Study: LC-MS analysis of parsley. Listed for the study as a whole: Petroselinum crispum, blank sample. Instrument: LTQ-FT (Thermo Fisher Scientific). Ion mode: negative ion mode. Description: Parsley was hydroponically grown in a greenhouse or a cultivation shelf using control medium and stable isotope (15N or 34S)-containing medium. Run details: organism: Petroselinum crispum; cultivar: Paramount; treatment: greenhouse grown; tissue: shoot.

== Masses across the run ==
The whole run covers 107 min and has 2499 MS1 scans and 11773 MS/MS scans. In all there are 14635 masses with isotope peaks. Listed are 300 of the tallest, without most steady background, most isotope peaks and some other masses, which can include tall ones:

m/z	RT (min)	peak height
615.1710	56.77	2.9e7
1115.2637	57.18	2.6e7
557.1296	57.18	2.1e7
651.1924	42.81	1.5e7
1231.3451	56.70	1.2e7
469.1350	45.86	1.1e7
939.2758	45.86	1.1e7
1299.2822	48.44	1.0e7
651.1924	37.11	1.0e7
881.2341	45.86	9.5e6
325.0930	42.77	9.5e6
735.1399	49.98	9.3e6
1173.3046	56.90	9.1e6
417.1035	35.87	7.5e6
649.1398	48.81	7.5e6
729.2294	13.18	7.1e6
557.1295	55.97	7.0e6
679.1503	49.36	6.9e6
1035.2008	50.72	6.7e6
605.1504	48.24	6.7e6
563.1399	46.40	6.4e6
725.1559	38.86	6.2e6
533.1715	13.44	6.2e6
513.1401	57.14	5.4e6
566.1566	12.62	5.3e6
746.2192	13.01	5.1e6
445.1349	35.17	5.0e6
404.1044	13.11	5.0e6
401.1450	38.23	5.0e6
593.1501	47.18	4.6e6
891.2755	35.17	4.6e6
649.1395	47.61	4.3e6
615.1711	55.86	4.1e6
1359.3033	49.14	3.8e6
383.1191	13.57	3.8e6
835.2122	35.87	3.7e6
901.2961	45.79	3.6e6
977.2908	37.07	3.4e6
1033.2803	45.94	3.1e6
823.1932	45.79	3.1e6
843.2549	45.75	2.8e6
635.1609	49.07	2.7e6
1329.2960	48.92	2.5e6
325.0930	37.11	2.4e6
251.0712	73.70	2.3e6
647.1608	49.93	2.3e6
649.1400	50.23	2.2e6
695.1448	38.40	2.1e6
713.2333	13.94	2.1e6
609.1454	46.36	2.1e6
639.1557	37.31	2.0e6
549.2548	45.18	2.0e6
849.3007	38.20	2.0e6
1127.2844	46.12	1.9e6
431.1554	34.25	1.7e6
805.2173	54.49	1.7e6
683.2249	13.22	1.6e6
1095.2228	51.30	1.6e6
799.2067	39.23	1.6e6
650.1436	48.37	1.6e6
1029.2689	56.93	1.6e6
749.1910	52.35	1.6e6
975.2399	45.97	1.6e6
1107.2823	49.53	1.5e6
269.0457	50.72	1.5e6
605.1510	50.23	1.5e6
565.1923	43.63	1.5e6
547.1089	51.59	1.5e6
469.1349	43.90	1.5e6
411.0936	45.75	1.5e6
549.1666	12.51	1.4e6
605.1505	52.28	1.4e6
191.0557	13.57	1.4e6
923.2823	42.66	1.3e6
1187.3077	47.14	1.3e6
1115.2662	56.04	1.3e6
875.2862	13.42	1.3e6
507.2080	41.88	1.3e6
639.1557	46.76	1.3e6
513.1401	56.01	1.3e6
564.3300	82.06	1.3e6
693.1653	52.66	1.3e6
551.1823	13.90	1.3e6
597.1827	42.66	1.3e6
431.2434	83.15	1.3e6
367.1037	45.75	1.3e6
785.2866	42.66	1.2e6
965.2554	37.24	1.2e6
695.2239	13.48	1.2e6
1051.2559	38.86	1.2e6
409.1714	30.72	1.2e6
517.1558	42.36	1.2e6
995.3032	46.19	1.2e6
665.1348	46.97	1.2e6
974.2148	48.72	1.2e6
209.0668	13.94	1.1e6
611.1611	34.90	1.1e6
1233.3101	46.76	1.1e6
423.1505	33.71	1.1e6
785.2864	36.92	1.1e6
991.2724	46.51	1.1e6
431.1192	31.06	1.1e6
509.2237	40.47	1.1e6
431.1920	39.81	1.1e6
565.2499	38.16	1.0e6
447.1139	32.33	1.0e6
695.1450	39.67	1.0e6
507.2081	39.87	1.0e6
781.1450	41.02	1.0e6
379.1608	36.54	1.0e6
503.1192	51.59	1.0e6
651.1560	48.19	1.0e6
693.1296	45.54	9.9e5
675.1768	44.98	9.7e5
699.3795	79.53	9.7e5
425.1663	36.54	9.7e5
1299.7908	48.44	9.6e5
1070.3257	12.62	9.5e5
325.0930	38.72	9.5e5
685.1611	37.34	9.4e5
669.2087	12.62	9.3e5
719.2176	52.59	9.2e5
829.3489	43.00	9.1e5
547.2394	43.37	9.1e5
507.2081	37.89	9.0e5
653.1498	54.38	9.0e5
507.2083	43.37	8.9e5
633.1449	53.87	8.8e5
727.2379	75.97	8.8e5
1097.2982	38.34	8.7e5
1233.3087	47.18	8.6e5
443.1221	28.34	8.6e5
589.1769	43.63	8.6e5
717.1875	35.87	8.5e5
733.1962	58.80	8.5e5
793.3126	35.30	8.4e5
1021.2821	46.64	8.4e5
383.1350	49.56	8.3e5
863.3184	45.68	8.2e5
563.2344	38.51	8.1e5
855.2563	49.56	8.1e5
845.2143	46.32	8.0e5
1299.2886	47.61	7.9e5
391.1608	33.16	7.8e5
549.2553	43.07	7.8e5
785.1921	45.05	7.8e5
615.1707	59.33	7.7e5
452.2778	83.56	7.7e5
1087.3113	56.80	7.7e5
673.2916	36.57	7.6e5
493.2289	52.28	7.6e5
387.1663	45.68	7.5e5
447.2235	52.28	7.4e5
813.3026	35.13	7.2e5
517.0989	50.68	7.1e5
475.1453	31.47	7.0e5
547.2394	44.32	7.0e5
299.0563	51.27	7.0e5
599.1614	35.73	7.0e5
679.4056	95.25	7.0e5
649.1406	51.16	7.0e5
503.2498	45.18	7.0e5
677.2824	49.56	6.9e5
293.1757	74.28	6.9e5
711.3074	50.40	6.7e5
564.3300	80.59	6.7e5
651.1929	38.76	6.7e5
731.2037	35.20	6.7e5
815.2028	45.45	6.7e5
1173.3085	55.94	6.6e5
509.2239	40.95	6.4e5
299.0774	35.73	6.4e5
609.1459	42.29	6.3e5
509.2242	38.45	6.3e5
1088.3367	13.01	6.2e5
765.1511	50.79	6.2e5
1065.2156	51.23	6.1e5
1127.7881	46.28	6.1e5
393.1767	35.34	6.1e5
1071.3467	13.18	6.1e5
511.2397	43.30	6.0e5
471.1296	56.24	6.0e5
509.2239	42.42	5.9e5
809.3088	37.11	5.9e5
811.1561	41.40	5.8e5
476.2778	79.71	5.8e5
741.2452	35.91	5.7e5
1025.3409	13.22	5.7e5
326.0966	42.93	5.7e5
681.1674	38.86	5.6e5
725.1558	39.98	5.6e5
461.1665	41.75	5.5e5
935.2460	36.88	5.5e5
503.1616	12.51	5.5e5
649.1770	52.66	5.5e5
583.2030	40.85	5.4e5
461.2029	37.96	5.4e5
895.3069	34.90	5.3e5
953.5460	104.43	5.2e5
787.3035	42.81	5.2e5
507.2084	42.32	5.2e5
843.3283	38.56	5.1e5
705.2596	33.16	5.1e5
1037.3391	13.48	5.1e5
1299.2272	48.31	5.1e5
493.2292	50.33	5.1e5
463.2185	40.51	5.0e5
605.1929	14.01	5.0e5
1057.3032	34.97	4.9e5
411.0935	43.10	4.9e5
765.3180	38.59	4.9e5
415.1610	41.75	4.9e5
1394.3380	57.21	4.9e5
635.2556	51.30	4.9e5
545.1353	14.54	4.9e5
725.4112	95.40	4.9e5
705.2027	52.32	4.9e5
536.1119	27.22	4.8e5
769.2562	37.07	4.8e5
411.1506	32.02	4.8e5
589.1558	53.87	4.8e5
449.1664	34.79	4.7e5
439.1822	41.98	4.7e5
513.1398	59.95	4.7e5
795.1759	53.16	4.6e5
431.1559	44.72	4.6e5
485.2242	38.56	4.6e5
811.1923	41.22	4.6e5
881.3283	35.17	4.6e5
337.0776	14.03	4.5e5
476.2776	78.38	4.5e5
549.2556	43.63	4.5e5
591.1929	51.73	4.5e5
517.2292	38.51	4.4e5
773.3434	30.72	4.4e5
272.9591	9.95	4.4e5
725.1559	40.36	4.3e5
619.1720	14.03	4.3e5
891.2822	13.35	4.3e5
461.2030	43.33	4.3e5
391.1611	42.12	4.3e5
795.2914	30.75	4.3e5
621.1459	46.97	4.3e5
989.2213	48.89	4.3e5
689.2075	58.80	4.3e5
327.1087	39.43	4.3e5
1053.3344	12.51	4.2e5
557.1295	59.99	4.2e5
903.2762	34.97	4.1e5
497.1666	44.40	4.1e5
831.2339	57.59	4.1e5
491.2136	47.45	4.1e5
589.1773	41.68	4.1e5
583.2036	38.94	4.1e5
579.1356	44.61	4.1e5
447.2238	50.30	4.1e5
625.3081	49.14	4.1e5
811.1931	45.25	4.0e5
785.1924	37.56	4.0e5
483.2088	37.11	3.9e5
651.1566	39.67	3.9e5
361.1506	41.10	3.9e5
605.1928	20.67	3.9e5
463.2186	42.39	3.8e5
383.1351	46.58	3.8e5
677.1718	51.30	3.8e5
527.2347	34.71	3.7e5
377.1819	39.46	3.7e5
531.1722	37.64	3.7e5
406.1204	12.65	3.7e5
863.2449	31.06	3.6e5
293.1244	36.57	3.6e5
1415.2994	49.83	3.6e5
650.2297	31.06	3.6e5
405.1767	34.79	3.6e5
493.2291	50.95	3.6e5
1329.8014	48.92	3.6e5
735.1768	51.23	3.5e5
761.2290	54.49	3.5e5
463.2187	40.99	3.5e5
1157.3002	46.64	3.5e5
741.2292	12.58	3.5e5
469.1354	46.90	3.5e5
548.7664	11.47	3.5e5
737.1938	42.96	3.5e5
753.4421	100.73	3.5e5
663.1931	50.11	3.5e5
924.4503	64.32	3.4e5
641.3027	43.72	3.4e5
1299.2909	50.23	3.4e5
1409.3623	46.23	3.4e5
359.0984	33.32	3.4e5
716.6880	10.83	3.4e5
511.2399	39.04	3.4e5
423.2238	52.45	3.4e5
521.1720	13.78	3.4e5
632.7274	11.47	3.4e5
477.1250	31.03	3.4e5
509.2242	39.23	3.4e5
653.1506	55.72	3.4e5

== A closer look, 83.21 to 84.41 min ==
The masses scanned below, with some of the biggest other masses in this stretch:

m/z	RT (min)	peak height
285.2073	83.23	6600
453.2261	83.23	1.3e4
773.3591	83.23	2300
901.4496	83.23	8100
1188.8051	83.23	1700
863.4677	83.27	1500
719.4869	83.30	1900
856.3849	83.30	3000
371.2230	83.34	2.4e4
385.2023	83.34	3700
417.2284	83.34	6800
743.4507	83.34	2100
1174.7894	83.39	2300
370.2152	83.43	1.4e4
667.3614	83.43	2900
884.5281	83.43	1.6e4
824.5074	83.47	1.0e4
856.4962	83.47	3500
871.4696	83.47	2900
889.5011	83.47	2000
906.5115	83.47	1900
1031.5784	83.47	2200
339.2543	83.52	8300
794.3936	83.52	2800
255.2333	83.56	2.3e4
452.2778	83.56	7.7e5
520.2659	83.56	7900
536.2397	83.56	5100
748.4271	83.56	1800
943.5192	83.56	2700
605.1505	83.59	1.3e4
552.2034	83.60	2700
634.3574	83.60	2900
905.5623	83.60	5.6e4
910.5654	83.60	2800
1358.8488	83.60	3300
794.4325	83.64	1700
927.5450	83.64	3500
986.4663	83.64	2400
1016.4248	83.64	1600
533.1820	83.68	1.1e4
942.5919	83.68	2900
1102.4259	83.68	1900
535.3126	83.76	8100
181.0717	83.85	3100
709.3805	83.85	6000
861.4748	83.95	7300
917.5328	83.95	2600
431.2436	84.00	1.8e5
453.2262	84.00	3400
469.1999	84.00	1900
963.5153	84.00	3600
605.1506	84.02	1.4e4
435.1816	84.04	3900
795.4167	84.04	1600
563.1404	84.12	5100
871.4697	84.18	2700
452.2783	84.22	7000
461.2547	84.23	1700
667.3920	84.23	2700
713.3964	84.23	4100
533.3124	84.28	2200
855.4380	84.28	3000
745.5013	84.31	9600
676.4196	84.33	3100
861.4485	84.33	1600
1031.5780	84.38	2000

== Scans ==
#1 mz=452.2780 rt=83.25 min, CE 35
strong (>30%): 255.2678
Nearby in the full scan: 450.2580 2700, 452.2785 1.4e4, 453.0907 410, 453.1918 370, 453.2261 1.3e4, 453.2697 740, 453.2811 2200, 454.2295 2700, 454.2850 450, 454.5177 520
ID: Best ion formula, uncertain: C21H43NO7P-. This scan alone may not settle the call.

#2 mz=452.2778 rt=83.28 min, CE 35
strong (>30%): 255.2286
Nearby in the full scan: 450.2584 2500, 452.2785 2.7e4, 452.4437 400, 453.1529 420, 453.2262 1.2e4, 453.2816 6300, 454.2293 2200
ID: Best ion formula, uncertain: C21H43NO7P-.

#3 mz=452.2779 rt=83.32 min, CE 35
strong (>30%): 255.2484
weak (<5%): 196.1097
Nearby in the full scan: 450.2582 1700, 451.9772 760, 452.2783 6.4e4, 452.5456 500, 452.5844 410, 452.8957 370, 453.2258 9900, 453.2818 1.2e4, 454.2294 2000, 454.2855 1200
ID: Best ion formula, uncertain: C21H43NO7P-. This scan alone may not settle the call. Some main peaks are unassigned, so the spectrum may be mixed.

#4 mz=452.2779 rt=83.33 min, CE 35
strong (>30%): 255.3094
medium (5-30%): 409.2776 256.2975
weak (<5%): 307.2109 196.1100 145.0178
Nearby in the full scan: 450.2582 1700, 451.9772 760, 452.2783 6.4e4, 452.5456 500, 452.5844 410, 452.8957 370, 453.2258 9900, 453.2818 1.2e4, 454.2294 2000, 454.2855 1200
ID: Best ion formula, uncertain: C21H43NO7P-. This scan alone may not settle the call. Some main peaks are unassigned, so the spectrum may be mixed.

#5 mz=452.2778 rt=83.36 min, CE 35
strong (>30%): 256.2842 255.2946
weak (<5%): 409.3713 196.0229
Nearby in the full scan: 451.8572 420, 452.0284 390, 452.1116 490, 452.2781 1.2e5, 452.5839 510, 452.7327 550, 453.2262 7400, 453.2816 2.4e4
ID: Best ion formula, uncertain: C21H43NO7P-. This scan alone may not settle the call.

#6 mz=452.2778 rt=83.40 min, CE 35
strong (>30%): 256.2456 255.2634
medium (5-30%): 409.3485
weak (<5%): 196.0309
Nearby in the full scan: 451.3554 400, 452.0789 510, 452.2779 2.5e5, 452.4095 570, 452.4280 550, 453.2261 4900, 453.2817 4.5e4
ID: Best ion formula, uncertain: C21H43NO7P-.

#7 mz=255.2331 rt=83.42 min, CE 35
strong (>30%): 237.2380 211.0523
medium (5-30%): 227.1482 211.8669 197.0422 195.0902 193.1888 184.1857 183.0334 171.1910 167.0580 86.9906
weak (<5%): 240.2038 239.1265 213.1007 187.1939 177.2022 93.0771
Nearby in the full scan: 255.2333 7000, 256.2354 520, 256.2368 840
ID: Best ion formula, uncertain: C16H31O2-. Some main peaks are unassigned, so the spectrum may be mixed.

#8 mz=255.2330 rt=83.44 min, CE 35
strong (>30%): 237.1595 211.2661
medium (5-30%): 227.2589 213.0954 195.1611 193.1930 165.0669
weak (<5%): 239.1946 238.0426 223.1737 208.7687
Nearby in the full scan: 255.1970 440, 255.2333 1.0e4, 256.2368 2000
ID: Best ion formula, uncertain: C16H31O2-. Some main peaks are unassigned, so the spectrum may be mixed.

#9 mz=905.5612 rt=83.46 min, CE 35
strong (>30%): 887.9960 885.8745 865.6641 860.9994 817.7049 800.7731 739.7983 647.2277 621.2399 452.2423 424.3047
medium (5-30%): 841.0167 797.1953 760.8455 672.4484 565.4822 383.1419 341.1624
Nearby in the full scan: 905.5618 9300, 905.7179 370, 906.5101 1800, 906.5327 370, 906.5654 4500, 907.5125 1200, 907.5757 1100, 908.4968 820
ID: Best ion formula, uncertain: C42H87N2O14P2-. This ion alone may not settle the call. Some main peaks are unassigned, so the spectrum may be mixed.

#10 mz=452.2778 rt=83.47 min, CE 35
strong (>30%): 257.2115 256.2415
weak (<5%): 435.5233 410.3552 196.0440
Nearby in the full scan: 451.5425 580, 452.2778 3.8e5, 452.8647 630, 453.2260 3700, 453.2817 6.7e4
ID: Tentatively the lipid LPE 16:0 (C21H44NO7P, [M-H]-). This scan alone may not settle the call. Estimated probability 0.52.
Peak assignments:
257.2115 C15H29O3-

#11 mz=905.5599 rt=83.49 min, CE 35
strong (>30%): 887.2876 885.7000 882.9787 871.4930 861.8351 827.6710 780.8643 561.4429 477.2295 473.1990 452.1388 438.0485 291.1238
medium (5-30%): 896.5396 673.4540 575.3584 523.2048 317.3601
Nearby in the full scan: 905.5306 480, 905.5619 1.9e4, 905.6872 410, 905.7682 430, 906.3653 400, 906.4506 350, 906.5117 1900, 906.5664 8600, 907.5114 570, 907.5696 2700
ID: Best ion formula, uncertain: C42H87N2O14P2-. This ion alone may not settle the call.

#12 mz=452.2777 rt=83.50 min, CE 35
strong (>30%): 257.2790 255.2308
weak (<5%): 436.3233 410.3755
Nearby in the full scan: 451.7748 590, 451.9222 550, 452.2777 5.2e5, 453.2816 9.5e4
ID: Best ion formula, uncertain: C21H43NO7P-.

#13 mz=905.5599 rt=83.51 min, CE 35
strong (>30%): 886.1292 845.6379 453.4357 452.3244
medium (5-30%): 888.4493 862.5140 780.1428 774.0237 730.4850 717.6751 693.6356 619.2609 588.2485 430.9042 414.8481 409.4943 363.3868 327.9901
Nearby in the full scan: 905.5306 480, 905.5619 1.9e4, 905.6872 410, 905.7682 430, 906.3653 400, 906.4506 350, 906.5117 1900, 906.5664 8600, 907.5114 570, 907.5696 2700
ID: Best ion formula, uncertain: C42H87N2O14P2-. This ion alone may not settle the call. Estimated probability 0.56.
Peak assignments:
452.3244 C22H46NO8-

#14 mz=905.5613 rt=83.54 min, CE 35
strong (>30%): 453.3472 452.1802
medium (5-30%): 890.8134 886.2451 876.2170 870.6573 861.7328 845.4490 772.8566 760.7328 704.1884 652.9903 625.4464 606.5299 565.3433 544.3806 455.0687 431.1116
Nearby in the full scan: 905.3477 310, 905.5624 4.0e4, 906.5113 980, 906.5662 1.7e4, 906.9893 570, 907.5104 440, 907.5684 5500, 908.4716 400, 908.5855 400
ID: Tentatively the lipid LPE 16:0 (C21H44NO7P, [2M-H]-). This ion alone may not settle the call. Estimated probability 0.55.
Peak assignments:
565.3433 C28H55O7P2-
606.5299 C34H72NO7-

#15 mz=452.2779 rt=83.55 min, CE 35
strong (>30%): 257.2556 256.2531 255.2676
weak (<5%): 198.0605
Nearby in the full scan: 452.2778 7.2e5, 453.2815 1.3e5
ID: Best ion formula, uncertain: C21H43NO7P-. This scan alone may not settle the call.

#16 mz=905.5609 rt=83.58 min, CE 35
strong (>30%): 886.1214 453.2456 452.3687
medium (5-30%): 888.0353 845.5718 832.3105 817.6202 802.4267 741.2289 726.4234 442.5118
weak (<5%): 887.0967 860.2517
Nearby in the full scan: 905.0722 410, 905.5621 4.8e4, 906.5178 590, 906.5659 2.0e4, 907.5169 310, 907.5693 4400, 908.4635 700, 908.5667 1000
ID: Tentatively the lipid LPE 16:0 (C21H44NO7P, [2M-H]-). This ion alone may not settle the call. Estimated probability 0.54.

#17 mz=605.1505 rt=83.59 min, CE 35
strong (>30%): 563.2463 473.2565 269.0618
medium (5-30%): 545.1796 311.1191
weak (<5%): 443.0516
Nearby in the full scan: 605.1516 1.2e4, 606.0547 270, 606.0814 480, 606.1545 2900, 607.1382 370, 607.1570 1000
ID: Best ion formula, uncertain: C28H29O15-. Some main peaks are unassigned, so the spectrum may be mixed.

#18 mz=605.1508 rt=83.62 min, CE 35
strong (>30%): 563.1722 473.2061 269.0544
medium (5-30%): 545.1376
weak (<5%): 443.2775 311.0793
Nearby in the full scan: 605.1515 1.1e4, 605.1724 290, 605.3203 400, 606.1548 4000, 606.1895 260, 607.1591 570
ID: Ion formula C28H29O15-; adduct and structure open. This scan alone may not settle the call. Some main peaks are unassigned, so the spectrum may be mixed.

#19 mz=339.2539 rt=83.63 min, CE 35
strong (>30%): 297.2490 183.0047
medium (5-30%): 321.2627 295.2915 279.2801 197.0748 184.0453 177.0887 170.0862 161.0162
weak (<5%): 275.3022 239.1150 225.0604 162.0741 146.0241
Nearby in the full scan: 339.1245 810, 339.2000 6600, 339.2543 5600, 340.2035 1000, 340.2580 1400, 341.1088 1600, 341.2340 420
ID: Best ion formula, uncertain: C20H35O4-. This scan alone may not settle the call. Some main peaks are unassigned, so the spectrum may be mixed. The spectrum may be mixed.

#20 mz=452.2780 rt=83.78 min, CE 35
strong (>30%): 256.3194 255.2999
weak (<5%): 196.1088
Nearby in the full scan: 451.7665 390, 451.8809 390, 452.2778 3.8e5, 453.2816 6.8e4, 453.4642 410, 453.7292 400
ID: Best ion formula, uncertain: C21H43NO7P-. Some main peaks are unassigned, so the spectrum may be mixed.

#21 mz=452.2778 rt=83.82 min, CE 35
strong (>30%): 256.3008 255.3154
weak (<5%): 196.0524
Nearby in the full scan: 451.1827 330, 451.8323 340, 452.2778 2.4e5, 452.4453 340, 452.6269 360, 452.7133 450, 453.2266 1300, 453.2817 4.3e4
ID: Best ion formula, uncertain: C21H43NO7P-. This scan alone may not settle the call.

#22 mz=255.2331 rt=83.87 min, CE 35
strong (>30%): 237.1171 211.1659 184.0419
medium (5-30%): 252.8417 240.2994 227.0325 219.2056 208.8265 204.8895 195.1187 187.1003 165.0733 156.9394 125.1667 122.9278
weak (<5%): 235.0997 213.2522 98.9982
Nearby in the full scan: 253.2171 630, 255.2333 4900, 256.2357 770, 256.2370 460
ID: Best ion formula, uncertain: C16H31O2-. Some main peaks are unassigned, so the spectrum may be mixed.

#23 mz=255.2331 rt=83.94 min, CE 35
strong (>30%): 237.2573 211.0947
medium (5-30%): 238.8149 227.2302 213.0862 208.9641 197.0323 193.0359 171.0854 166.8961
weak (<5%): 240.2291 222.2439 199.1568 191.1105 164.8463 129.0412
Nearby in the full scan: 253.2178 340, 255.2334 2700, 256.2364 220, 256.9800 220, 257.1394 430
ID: Best ion formula, uncertain: C16H31O2-. Some main peaks are unassigned, so the spectrum may be mixed.

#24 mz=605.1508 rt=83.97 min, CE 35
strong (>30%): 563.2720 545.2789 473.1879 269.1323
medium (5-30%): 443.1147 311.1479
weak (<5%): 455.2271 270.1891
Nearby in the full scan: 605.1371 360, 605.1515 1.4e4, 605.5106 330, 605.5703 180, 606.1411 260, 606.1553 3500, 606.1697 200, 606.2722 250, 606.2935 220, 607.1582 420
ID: Best ion formula, uncertain: C28H29O15-. This scan alone may not settle the call. Some main peaks are unassigned, so the spectrum may be mixed.

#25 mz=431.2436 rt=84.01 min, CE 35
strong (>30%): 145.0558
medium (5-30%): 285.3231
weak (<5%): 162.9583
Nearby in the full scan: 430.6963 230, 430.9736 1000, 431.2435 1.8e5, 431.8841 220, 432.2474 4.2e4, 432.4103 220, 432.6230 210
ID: Best ion formula, uncertain: C25H35O6-. Some main peaks are unassigned, so the spectrum may be mixed.

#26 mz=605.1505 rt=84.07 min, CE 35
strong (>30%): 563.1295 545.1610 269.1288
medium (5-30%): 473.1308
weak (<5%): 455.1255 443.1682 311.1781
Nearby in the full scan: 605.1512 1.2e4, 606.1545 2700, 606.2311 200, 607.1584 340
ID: Best ion formula, uncertain: C28H29O15-. This scan alone may not settle the call. Some main peaks are unassigned, so the spectrum may be mixed.

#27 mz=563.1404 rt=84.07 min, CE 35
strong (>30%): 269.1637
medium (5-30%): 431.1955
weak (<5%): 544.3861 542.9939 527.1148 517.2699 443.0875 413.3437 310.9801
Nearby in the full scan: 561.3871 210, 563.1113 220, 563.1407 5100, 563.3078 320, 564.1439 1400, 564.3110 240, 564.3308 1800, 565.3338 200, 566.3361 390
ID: Ion formula C26H27O14-; adduct and structure open. This scan alone may not settle the call. Some main peaks are unassigned, so the spectrum may be mixed.

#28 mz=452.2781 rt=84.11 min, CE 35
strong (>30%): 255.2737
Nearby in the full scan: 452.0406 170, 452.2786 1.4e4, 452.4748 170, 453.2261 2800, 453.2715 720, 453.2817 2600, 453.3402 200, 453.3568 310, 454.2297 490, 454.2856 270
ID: Best ion formula, uncertain: C21H43NO7P-. This scan alone may not settle the call.

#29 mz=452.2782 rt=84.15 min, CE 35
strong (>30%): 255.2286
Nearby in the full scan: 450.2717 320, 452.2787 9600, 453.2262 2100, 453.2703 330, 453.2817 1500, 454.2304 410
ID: Best ion formula, uncertain: C21H43NO7P-. This scan alone may not settle the call.

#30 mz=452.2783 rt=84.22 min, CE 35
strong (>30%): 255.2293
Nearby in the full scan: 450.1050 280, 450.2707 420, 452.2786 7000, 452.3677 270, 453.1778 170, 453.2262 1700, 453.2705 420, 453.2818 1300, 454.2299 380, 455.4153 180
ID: Tentatively the lipid LPE 16:0 (C21H44NO7P, [M-H]-).

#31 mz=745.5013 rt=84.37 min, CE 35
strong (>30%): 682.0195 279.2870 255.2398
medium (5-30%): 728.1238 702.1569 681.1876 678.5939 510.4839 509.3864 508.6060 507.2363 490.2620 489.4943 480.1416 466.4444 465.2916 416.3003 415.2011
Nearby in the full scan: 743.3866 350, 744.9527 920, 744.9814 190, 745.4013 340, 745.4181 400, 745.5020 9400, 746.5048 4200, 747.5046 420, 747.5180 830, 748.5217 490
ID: Best ion formula, uncertain: C40H74O10P-. This scan alone may not settle the call. Some main peaks are unassigned, so the spectrum may be mixed.

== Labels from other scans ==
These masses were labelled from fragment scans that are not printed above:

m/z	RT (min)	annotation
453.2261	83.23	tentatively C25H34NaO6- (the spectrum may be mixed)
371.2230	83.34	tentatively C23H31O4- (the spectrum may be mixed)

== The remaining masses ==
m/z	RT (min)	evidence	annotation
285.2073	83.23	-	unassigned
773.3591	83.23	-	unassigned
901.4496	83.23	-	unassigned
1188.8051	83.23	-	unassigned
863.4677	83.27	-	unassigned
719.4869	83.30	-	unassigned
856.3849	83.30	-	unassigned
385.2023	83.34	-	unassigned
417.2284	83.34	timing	probably [M+HCOO]- of the molecule that gives 371.2230 (tentatively C23H32O4)
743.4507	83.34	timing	probably [2M-H]- of the molecule that gives 371.2230 (tentatively C23H32O4)
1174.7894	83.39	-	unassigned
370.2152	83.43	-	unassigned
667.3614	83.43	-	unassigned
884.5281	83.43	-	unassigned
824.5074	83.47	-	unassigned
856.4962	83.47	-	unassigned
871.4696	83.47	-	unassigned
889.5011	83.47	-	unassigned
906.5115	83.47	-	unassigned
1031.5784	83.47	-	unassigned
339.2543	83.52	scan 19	tentatively C20H35O4- (the spectrum may be mixed)
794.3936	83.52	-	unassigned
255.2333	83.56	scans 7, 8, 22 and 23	tentatively C16H31O2- (the spectrum may be mixed)
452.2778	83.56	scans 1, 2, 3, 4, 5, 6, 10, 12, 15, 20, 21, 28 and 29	tentatively LPE 16:0, C21H44NO7P [M-H]-
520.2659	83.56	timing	probably [M-H+HCOONa]- of the molecule that gives 452.2778 (tentatively LPE 16:0)
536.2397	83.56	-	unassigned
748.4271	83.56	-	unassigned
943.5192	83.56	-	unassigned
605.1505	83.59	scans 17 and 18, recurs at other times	tentatively C28H29O15- (the spectrum may be mixed) (perhaps background, or a peak's tail)
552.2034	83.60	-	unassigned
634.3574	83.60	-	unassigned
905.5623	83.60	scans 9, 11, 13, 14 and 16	tentatively LPE 16:0, C21H44NO7P [2M-H]-
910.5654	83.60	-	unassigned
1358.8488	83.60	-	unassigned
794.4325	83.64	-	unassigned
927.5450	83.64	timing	probably [2M+Na-2H]- of the molecule that gives 452.2778 (tentatively LPE 16:0)
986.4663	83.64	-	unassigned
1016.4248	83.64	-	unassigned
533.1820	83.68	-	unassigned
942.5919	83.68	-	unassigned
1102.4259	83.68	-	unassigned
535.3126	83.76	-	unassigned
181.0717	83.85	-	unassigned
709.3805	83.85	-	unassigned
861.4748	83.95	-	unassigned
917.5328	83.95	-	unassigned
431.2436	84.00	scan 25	tentatively C25H35O6- (the spectrum may be mixed)
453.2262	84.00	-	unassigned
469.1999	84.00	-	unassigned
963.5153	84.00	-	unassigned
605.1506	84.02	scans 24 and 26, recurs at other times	tentatively C28H29O15- (the spectrum may be mixed) (perhaps background, or a peak's tail)
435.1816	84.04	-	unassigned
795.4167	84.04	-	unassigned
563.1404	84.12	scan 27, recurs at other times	probably C26H27O14- (the spectrum may be mixed) (perhaps background, or a peak's tail)
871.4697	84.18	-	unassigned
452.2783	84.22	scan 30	tentatively LPE 16:0, C21H44NO7P [M-H]-
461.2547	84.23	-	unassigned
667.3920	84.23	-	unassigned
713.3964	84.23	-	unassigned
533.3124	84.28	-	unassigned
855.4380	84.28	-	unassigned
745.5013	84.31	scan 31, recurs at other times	tentatively C40H74O10P- (the spectrum may be mixed) (perhaps background, or a peak's tail)
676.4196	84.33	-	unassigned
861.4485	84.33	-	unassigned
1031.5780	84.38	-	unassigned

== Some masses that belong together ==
- At 83.34 min, 3 masses probably come from one molecule, C23H32O4: 371.2230 [M-H]-, 417.2284 [M+HCOO]- and 743.4507 [2M-H]-.
- At 83.56 min, 3 masses probably come from one molecule, tentatively LPE 16:0 (C21H44NO7P): 452.2778 [M-H]-, 520.2659 [M-H+HCOONa]- and 927.5450 [2M+Na-2H]-.